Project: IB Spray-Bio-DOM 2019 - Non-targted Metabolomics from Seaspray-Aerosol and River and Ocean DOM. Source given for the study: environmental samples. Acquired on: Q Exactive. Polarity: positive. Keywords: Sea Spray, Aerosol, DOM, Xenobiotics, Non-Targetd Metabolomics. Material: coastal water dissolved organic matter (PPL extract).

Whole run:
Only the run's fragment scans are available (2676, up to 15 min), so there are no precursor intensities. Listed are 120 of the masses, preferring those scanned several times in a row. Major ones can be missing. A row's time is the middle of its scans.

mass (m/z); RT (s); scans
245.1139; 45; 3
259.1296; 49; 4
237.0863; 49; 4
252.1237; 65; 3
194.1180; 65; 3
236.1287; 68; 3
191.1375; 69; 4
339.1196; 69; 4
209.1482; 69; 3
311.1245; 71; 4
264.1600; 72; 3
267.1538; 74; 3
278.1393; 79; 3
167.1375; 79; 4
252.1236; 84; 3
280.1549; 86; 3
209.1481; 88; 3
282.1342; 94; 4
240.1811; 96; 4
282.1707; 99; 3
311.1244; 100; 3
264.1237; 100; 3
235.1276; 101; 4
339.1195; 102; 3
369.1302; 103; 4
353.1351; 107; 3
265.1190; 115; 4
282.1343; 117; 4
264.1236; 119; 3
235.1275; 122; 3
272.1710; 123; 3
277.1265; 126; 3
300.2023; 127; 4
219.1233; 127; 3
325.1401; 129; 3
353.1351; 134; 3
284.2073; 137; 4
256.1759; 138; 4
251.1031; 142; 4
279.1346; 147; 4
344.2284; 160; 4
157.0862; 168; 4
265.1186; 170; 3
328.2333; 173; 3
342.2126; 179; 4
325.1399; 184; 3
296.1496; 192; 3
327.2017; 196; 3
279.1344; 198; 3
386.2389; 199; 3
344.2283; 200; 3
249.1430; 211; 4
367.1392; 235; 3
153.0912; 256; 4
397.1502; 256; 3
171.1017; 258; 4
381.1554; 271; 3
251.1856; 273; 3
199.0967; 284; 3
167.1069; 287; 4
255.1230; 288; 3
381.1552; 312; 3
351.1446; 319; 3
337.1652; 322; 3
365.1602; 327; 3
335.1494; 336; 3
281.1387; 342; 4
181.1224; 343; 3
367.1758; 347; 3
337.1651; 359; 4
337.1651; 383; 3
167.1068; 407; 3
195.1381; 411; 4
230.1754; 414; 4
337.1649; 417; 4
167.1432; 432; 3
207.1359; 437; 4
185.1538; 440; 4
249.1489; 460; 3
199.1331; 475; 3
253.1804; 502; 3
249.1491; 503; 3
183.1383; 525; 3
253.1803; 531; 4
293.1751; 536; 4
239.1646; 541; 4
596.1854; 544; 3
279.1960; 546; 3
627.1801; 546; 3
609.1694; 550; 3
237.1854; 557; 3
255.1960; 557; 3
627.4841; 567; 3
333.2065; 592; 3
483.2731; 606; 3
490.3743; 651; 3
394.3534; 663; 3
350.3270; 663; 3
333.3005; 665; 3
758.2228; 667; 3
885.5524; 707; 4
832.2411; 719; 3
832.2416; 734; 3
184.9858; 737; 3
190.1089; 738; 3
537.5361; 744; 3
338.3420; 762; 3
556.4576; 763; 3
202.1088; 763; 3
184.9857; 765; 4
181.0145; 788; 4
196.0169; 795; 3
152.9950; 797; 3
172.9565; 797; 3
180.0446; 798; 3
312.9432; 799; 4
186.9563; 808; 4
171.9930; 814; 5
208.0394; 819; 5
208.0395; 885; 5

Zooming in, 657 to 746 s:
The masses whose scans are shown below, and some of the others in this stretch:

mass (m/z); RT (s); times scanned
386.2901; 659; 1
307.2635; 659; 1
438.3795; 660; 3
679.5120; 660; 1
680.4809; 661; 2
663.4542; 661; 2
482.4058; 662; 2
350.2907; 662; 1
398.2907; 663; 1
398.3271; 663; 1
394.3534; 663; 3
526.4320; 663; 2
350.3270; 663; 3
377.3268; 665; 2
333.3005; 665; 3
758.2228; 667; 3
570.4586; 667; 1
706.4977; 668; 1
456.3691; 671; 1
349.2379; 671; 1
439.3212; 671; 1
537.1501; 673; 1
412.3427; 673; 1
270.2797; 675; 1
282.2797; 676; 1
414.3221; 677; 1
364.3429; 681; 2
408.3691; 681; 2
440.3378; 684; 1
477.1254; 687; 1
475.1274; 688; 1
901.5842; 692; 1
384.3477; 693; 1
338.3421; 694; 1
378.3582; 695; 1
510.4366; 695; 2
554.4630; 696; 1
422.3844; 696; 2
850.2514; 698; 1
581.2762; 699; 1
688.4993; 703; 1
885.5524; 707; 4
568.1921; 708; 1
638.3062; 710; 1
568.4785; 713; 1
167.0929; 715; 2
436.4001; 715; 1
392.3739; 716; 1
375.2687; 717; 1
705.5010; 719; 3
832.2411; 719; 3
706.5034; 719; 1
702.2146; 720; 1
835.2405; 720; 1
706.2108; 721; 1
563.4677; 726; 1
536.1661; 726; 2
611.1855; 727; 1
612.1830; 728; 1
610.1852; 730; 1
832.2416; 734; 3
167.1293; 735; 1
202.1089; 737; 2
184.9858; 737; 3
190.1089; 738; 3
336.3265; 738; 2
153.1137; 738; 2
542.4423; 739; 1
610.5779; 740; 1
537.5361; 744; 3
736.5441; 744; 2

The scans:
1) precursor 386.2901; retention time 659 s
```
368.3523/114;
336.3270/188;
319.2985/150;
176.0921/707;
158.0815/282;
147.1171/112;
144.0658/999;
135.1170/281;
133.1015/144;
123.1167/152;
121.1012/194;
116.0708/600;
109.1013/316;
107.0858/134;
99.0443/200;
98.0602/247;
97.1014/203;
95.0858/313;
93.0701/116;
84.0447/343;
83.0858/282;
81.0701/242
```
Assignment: Likely formula C21H39NO5 ([M+H]+, ion C21H40NO5+). (p = 0.97).
Fragment ions: m/z 176.0921 C7H14NO4+; m/z 158.0815 C7H12NO3+; m/z 147.1171 C11H15+; m/z 144.0658 C6H10NO3+; m/z 135.1170 C10H15+; m/z 133.1015 C10H13+; m/z 123.1167 C9H15+; m/z 116.0708 C5H10NO2+; m/z 109.1013 C8H13+; m/z 107.0858 C8H11+; m/z 99.0443 C5H7O2+; m/z 98.0602 C5H8NO+; m/z 97.1014 C7H13+; m/z 95.0858 C7H11+; m/z 93.0701 C7H9+; m/z 84.0447 C4H6NO+; m/z 83.0858 C6H11+; m/z 81.0701 C6H9+
Possible structures for C21H39NO5 [M+H]+ (probability): dimethyl 2-(tetradecanoylamino)pentanedioate, CCCCCCCCCCCCCC(=O)NC(CCC(=O)OC)C(=O)OC, p=0.21; none of these, p=0.79

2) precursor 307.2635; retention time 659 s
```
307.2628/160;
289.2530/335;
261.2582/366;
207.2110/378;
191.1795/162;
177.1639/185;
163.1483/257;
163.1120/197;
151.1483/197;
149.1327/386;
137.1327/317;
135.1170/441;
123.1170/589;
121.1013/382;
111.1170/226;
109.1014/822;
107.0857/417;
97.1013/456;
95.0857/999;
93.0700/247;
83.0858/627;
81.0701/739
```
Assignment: The ion is C20H35O2+. (p = 1.00).
Fragment ions: m/z 307.2628 C20H35O2+ precursor; m/z 289.2530 C20H33O+; m/z 261.2582 C19H33+; m/z 207.2110 C15H27+; m/z 191.1795 C14H23+; m/z 177.1639 C13H21+; m/z 163.1483 C12H19+; m/z 163.1120 C11H15O+; m/z 151.1483 C11H19+; m/z 149.1327 C11H17+; m/z 137.1327 C10H17+; m/z 135.1170 C10H15+; m/z 123.1170 C9H15+; m/z 111.1170 C8H15+; m/z 109.1014 C8H13+; m/z 107.0857 C8H11+; m/z 97.1013 C7H13+; m/z 95.0857 C7H11+; m/z 93.0700 C7H9+; m/z 83.0858 C6H11+; m/z 81.0701 C6H9+

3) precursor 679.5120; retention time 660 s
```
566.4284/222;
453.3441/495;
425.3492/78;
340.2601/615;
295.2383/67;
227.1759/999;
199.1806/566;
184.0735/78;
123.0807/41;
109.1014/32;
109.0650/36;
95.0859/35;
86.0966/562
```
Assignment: The ion is C36H67N6O6+. (p = 0.99).
Fragment ions: m/z 566.4284 C30H56N5O5+; m/z 453.3441 C24H45N4O4+; m/z 425.3492 C23H45N4O3+; m/z 340.2601 C18H34N3O3+; m/z 295.2383 C17H31N2O2+; m/z 227.1759 C12H23N2O2+; m/z 199.1806 C11H23N2O+; m/z 86.0966 C5H12N+

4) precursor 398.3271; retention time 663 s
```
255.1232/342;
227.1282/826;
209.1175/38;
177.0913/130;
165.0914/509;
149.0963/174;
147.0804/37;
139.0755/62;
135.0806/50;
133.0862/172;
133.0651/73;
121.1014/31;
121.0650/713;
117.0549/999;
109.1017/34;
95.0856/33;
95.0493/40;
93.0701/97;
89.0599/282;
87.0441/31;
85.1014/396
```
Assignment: Likely formula C23H40O4 ([M+NH4]+, ion C23H44NO4+). (p = 0.93).
Fragment ions: m/z 227.1282 C12H19O4+; m/z 177.0913 C11H13O2+; m/z 165.0914 C10H13O2+; m/z 149.0963 C10H13O+; m/z 139.0755 C8H11O2+; m/z 135.0806 C9H11O+; m/z 133.0651 C9H9O+; m/z 121.0650 C8H9O+; m/z 117.0549 C5H9O3+; m/z 95.0493 C6H7O+; m/z 93.0701 C7H9+; m/z 85.1014 C6H13+

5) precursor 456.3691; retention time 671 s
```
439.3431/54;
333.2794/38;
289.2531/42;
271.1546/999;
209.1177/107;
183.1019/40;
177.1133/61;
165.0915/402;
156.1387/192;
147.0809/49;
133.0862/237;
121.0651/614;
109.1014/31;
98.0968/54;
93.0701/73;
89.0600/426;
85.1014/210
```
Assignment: Likely formula C26H46O5 ([M+NH4]+, ion C26H50NO5+). (p = 0.99).
Fragment ions: m/z 439.3431 C26H47O5+; m/z 271.1546 C14H23O5+; m/z 209.1177 C12H17O3+; m/z 183.1019 C10H15O3+; m/z 165.0915 C10H13O2+; m/z 156.1387 C9H18NO+; m/z 147.0809 C10H11O+; m/z 121.0651 C8H9O+; m/z 93.0701 C7H9+; m/z 85.1014 C6H13+

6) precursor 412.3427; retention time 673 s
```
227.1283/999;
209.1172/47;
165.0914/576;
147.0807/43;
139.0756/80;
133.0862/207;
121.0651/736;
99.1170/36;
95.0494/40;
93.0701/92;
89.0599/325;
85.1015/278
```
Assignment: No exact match. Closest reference: MG 18:3 ([M+NH4]+ 370.2952), shifted by +42.0470 (+C3H6). Likely C24H42O4, observed as [M+NH4]+. Most simply C3H6 more (longer chain), position undetermined.
Fragment ions: m/z 227.1283 C12H19O4+; m/z 209.1172 C12H17O3+; m/z 165.0914 C10H13O2+; m/z 147.0807 C10H11O+; m/z 139.0756 C8H11O2+; m/z 121.0651 C8H9O+; m/z 99.1170 C7H15+; m/z 95.0494 C6H7O+; m/z 93.0701 C7H9+; m/z 85.1015 C6H13+

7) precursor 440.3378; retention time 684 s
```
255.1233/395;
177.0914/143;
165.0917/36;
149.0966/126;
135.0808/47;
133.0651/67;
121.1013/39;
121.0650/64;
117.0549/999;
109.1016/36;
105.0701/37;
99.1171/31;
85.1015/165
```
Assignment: Ion formula probably C25H46NO5+. (p = 0.80).
Fragment ions: m/z 255.1233 C13H19O5+; m/z 177.0914 C11H13O2+; m/z 149.0966 C10H13O+; m/z 135.0808 C9H11O+; m/z 133.0651 C9H9O+; m/z 121.0650 C8H9O+; m/z 117.0549 C5H9O3+; m/z 85.1015 C6H13+

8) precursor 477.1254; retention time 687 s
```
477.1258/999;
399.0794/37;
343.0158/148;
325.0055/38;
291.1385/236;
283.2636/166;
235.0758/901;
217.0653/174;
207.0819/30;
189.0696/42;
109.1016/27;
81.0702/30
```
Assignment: Tentative formulas, best first: C23H26ClN2O5S+ 0.10.

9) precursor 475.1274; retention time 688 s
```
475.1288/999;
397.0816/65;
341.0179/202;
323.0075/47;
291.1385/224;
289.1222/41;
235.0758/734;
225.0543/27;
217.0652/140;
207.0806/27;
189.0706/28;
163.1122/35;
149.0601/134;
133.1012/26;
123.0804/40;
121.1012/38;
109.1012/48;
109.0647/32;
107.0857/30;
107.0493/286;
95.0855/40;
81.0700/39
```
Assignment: Tentative formulas, best first: C23H24ClN2O7+ 0.14. Low-mass fragments fit 109.1012 C8H13+, 107.0493 C7H7O+, 95.0855 C7H11+, 81.0700 C6H9+.

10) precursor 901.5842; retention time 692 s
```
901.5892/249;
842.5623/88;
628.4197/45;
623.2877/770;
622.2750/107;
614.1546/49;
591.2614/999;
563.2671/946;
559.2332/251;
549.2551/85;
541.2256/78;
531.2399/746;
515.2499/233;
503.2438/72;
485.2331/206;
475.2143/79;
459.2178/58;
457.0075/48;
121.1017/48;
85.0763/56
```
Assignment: Likely formula C56H76N4O6 ([M+H]+, ion C56H77N4O6+). (p = 0.93). Likely class: Tetrapyrroles and derivatives.
Fragment ions: m/z 901.5892 C56H77N4O6+ precursor; m/z 623.2877 C36H39N4O6+; m/z 591.2614 C35H35N4O5+; m/z 563.2671 C34H35N4O4+; m/z 559.2332 C34H31N4O4+; m/z 531.2399 C33H31N4O3+; m/z 475.2143 C30H27N4O2+; m/z 85.0763 C4H9N2+

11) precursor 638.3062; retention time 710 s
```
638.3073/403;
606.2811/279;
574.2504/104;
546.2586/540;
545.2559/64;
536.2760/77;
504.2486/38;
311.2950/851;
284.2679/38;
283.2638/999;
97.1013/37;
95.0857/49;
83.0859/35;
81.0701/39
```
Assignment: The ion is C37H41N4O6+. What was isolated is the M+1 isotope of that ion.

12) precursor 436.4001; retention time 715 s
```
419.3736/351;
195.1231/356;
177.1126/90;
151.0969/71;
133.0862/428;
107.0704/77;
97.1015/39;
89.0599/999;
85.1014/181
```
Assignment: [M+NH4]+ of C24H50O5; probably 2-[2-[2-(2-hexadecoxyethoxy)ethoxy]ethoxy]ethanol, CCCCCCCCCCCCCCCCOCCOCCOCCOCCO or a near isomer. (p = 0.73).
Fragment ions: m/z 419.3736 C24H51O5+; m/z 195.1231 C8H19O5+; m/z 151.0969 C6H15O4+; m/z 107.0704 C4H11O3+; m/z 85.1014 C6H13+

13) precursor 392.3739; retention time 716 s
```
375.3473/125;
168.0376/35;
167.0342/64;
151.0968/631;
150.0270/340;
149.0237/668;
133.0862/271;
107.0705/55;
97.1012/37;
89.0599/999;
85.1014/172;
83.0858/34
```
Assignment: [M+NH4]+ of C22H46O4; probably 2-[2-(2-hexadecoxyethoxy)ethoxy]ethanol, CCCCCCCCCCCCCCCCOCCOCCOCCO or a near isomer. (p = 0.71).
Fragment ions: m/z 375.3473 C22H47O4+; m/z 151.0968 C6H15O4+; m/z 107.0705 C4H11O3+; m/z 85.1014 C6H13+

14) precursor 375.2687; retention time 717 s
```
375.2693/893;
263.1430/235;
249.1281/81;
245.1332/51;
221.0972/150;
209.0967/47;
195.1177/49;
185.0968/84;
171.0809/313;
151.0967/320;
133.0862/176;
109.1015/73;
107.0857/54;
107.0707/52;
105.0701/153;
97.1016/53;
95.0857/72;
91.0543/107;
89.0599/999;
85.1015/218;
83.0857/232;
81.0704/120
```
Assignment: Low-mass fragments fit 151.0967 C6H15O4+, 133.0862 C6H13O3+, 109.1015 C8H13+, 107.0857 C8H11+, 107.0707 C4H11O3+, 105.0701 C8H9+, 97.1016 C7H13+, 95.0857 C7H11+, 91.0543 C7H7+, 89.0599 C4H9O2+, 85.1015 C6H13+, 83.0857 C6H11+, 81.0704 C6H9+. Commonly read as 133.0862 (polyethylene glycol unit), 89.0599 (polyethylene glycol unit), though other structures fit.

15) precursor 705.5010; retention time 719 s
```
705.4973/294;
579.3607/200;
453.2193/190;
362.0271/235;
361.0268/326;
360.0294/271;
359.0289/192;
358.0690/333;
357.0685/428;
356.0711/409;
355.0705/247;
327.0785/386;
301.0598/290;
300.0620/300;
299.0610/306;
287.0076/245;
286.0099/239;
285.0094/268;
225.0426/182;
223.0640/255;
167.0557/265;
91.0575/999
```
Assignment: Not annotated.

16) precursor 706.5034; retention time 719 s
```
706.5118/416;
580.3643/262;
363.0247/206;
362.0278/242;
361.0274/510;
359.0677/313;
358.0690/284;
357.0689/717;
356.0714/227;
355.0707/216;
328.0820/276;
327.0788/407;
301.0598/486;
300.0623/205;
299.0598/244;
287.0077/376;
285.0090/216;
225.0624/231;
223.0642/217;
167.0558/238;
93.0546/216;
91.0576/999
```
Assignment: Low-mass fragments fit 93.0546 C3H9O3+.

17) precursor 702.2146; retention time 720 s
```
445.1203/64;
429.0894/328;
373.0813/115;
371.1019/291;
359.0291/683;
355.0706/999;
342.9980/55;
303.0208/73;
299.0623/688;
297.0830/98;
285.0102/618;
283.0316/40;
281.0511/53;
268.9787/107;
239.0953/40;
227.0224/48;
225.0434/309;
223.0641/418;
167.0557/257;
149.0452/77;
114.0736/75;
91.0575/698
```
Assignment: Reads as siloxane background ion. (p = 0.95)

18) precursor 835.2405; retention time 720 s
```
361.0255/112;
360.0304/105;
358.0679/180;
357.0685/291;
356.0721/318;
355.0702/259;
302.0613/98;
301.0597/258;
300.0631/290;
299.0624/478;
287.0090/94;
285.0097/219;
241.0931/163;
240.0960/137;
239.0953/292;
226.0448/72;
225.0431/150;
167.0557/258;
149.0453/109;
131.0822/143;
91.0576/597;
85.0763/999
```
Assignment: Low-mass fragments fit 131.0822 C5H11N2O2+, 85.0763 C4H9N2+.

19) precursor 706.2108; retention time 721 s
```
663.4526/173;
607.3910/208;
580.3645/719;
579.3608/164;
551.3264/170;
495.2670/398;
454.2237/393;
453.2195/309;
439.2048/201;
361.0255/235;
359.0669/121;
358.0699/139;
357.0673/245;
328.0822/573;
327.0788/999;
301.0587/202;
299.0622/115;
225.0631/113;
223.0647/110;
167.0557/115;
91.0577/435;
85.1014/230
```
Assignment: Low-mass fragments fit 85.1014 C6H13+.

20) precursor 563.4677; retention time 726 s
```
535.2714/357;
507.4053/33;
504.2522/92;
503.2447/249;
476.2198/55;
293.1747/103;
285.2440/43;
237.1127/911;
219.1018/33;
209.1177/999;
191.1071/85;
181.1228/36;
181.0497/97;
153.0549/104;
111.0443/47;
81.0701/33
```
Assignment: Ion formula probably C35H63O5+. (p = 0.53).
Fragment ions: m/z 293.1747 C17H25O4+; m/z 237.1127 C13H17O4+; m/z 209.1177 C12H17O3+; m/z 191.1071 C12H15O2+; m/z 181.0497 C9H9O4+; m/z 153.0549 C8H9O3+; m/z 111.0443 C6H7O2+

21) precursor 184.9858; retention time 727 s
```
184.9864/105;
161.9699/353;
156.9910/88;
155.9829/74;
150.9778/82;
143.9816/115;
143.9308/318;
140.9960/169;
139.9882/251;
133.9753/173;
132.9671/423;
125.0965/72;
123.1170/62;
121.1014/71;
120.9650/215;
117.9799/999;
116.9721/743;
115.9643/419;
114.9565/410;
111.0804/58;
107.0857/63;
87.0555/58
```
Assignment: Reads as inorganic or metal-containing ion. (p = 0.80)

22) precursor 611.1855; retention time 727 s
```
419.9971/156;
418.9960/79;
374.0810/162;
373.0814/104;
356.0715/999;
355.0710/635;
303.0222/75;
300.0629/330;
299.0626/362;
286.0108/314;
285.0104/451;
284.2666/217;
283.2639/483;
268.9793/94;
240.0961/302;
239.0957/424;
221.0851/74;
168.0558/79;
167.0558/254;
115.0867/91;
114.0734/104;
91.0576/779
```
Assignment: Low-mass fragments fit 168.0558 C10H6N3+, 115.0867 C5H11N2O+.

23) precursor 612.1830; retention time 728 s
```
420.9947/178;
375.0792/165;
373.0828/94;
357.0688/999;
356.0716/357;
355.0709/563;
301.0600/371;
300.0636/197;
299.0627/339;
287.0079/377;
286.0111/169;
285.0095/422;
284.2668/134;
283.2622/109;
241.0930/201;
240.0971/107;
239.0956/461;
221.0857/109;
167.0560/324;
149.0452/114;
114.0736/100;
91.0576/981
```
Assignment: Low-mass fragments fit 149.0452 C5H9O5+.

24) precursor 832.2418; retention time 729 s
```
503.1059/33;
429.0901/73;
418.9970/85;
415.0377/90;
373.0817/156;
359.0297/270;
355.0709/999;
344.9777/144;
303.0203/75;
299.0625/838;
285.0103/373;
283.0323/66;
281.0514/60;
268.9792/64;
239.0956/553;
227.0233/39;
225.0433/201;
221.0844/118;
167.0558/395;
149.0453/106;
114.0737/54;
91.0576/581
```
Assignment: Reads as siloxane background ion. (p = 0.95)

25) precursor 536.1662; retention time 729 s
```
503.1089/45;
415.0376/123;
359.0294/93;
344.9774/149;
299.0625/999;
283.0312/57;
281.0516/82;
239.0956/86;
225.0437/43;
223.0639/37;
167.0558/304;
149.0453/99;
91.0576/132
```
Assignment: Reads as siloxane background ion. (p = 0.95)

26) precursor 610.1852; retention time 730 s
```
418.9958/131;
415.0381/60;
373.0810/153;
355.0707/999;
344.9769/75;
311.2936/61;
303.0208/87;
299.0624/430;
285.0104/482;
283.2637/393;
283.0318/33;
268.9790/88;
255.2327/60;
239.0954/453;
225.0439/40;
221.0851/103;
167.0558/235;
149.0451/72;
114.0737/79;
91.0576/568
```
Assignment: Reads as siloxane background ion. (p = 0.95)

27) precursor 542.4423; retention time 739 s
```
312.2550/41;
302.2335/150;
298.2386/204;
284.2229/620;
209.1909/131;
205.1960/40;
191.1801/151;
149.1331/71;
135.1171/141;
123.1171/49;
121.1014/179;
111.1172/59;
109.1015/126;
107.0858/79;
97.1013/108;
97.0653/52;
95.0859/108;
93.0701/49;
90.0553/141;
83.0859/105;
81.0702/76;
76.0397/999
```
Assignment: The ion is C31H60NO6+. (p = 0.98).
Fragment ions: m/z 302.2335 C16H32NO4+; m/z 298.2386 C17H32NO3+; m/z 284.2229 C16H30NO3+; m/z 209.1909 C14H25O+; m/z 205.1960 C15H25+; m/z 191.1801 C14H23+; m/z 149.1331 C11H17+; m/z 135.1171 C10H15+; m/z 123.1171 C9H15+; m/z 111.1172 C8H15+; m/z 109.1015 C8H13+; m/z 107.0858 C8H11+; m/z 97.1013 C7H13+; m/z 97.0653 C6H9O+; m/z 95.0859 C7H11+; m/z 93.0701 C7H9+; m/z 90.0553 C3H8NO2+; m/z 83.0859 C6H11+; m/z 81.0702 C6H9+; m/z 76.0397 C2H6NO2+

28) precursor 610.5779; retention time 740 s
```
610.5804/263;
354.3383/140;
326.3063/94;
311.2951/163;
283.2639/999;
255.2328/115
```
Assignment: The ion is C38H76NO4+. (p = 1.00).
Fragment ions: m/z 610.5804 C38H76NO4+ precursor; m/z 354.3383 C22H44NO2+; m/z 326.3063 C20H40NO2+; m/z 311.2951 C20H39O2+; m/z 283.2639 C18H35O2+; m/z 255.2328 C16H31O2+

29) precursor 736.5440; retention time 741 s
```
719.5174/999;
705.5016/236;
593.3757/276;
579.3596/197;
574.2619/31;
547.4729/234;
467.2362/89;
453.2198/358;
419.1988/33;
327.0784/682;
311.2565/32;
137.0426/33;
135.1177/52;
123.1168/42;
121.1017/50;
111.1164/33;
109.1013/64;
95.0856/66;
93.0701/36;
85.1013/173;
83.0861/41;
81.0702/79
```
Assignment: Tentative formulas, best first: C46H75NO4P+ 0.14. Losses from the precursor: NH3 to 719.5174, CH5N to 705.5016. Low-mass fragments fit 109.1013 C8H13+, 95.0856 C7H11+, 85.1013 C6H13+, 81.0702 C6H9+.

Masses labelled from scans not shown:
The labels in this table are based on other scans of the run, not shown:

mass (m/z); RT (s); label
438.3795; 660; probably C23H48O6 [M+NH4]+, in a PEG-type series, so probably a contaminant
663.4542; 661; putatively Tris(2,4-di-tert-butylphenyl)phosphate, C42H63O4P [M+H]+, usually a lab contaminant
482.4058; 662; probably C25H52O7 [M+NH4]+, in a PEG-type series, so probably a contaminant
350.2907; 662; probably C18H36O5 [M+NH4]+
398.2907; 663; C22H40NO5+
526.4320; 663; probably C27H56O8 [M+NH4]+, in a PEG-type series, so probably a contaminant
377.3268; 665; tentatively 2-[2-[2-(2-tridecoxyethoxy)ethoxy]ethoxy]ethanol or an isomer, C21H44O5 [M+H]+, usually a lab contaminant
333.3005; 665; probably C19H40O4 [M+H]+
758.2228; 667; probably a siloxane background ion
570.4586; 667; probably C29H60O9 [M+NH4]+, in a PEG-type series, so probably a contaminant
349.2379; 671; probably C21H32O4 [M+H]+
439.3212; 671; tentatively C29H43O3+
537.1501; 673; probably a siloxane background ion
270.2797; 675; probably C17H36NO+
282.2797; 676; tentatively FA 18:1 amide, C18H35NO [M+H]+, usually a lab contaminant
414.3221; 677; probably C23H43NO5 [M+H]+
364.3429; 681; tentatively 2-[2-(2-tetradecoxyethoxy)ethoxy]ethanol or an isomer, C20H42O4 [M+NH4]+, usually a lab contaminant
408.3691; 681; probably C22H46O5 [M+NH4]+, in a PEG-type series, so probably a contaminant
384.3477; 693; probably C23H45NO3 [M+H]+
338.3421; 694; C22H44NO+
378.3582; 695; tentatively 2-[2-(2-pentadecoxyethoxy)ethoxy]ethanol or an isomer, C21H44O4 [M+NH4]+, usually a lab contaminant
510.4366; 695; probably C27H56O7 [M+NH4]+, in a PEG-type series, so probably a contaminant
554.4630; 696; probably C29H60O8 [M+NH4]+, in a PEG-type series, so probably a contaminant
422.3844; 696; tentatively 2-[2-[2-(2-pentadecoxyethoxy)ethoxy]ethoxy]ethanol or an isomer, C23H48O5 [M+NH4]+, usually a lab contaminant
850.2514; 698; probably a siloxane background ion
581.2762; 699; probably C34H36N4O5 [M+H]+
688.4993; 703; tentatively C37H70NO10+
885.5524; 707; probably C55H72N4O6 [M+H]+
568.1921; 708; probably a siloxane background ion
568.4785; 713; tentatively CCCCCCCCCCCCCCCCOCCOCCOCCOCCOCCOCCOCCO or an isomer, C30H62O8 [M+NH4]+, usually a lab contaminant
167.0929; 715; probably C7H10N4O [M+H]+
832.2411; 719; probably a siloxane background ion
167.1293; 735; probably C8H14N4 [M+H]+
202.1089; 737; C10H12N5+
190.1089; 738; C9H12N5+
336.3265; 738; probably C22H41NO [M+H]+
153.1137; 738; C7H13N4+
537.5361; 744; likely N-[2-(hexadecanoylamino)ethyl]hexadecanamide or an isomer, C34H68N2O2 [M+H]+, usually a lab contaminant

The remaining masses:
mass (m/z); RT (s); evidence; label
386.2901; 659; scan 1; probably C21H39NO5 [M+H]+
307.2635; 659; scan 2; C20H35O2+
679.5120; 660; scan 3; C36H67N6O6+
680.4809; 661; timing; probably [M+NH4]+ of the molecule that gives 663.4542 (putatively Tris(2,4-di-tert-butylphenyl)phosphate), usually a lab contaminant
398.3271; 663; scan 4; probably C23H40O4 [M+NH4]+
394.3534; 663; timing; probably [M+NH4]+ of the molecule that gives 377.3268 (C21H44O5), usually a lab contaminant
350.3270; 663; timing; probably [M+NH4]+ of the molecule that gives 333.3005 (C19H40O4)
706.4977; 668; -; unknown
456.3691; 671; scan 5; probably C26H46O5 [M+NH4]+
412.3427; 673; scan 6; probably C24H42O4 [M+NH4]+
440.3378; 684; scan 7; tentatively C25H46NO5+
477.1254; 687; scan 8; unknown
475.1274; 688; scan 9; unknown
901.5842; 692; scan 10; probably C56H76N4O6 [M+H]+
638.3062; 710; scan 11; perhaps an isotope peak of C37H41N4O6+
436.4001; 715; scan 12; likely 2-[2-[2-(2-hexadecoxyethoxy)ethoxy]ethoxy]ethanol or an isomer, C24H50O5 [M+NH4]+, usually a lab contaminant
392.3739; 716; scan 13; likely 2-[2-(2-hexadecoxyethoxy)ethoxy]ethanol or an isomer, C22H46O4 [M+NH4]+, usually a lab contaminant
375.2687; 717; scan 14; unknown
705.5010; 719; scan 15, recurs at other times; unknown (perhaps background, or a peak's tail)
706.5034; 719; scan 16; unknown
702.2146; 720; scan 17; probably a siloxane background ion
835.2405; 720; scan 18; unknown
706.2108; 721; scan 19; unknown
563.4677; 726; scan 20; tentatively C35H63O5+
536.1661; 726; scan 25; probably a siloxane background ion
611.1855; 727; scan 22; unknown
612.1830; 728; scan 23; unknown
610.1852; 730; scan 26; probably a siloxane background ion
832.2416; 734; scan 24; probably a siloxane background ion
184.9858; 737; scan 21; probably an inorganic or metal-containing ion
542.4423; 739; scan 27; C31H60NO6+
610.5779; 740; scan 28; C38H76NO4+
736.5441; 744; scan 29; unknown

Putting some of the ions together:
- At 661 s, 2 masses probably come from one molecule, putatively Tris(2,4-di-tert-butylphenyl)phosphate (C42H63O4P), usually a lab contaminant: 663.4542 [M+H]+ and 680.4809 [M+NH4]+.
- At 665 s, 2 masses probably come from one molecule, tentatively 2-[2-[2-(2-tridecoxyethoxy)ethoxy]ethoxy]ethanol or an isomer (C21H44O5), usually a lab contaminant: 377.3268 [M+H]+ and 394.3534 [M+NH4]+.
- At 665 s, 2 masses probably come from one molecule, C19H40O4: 333.3005 [M+H]+ and 350.3270 [M+NH4]+.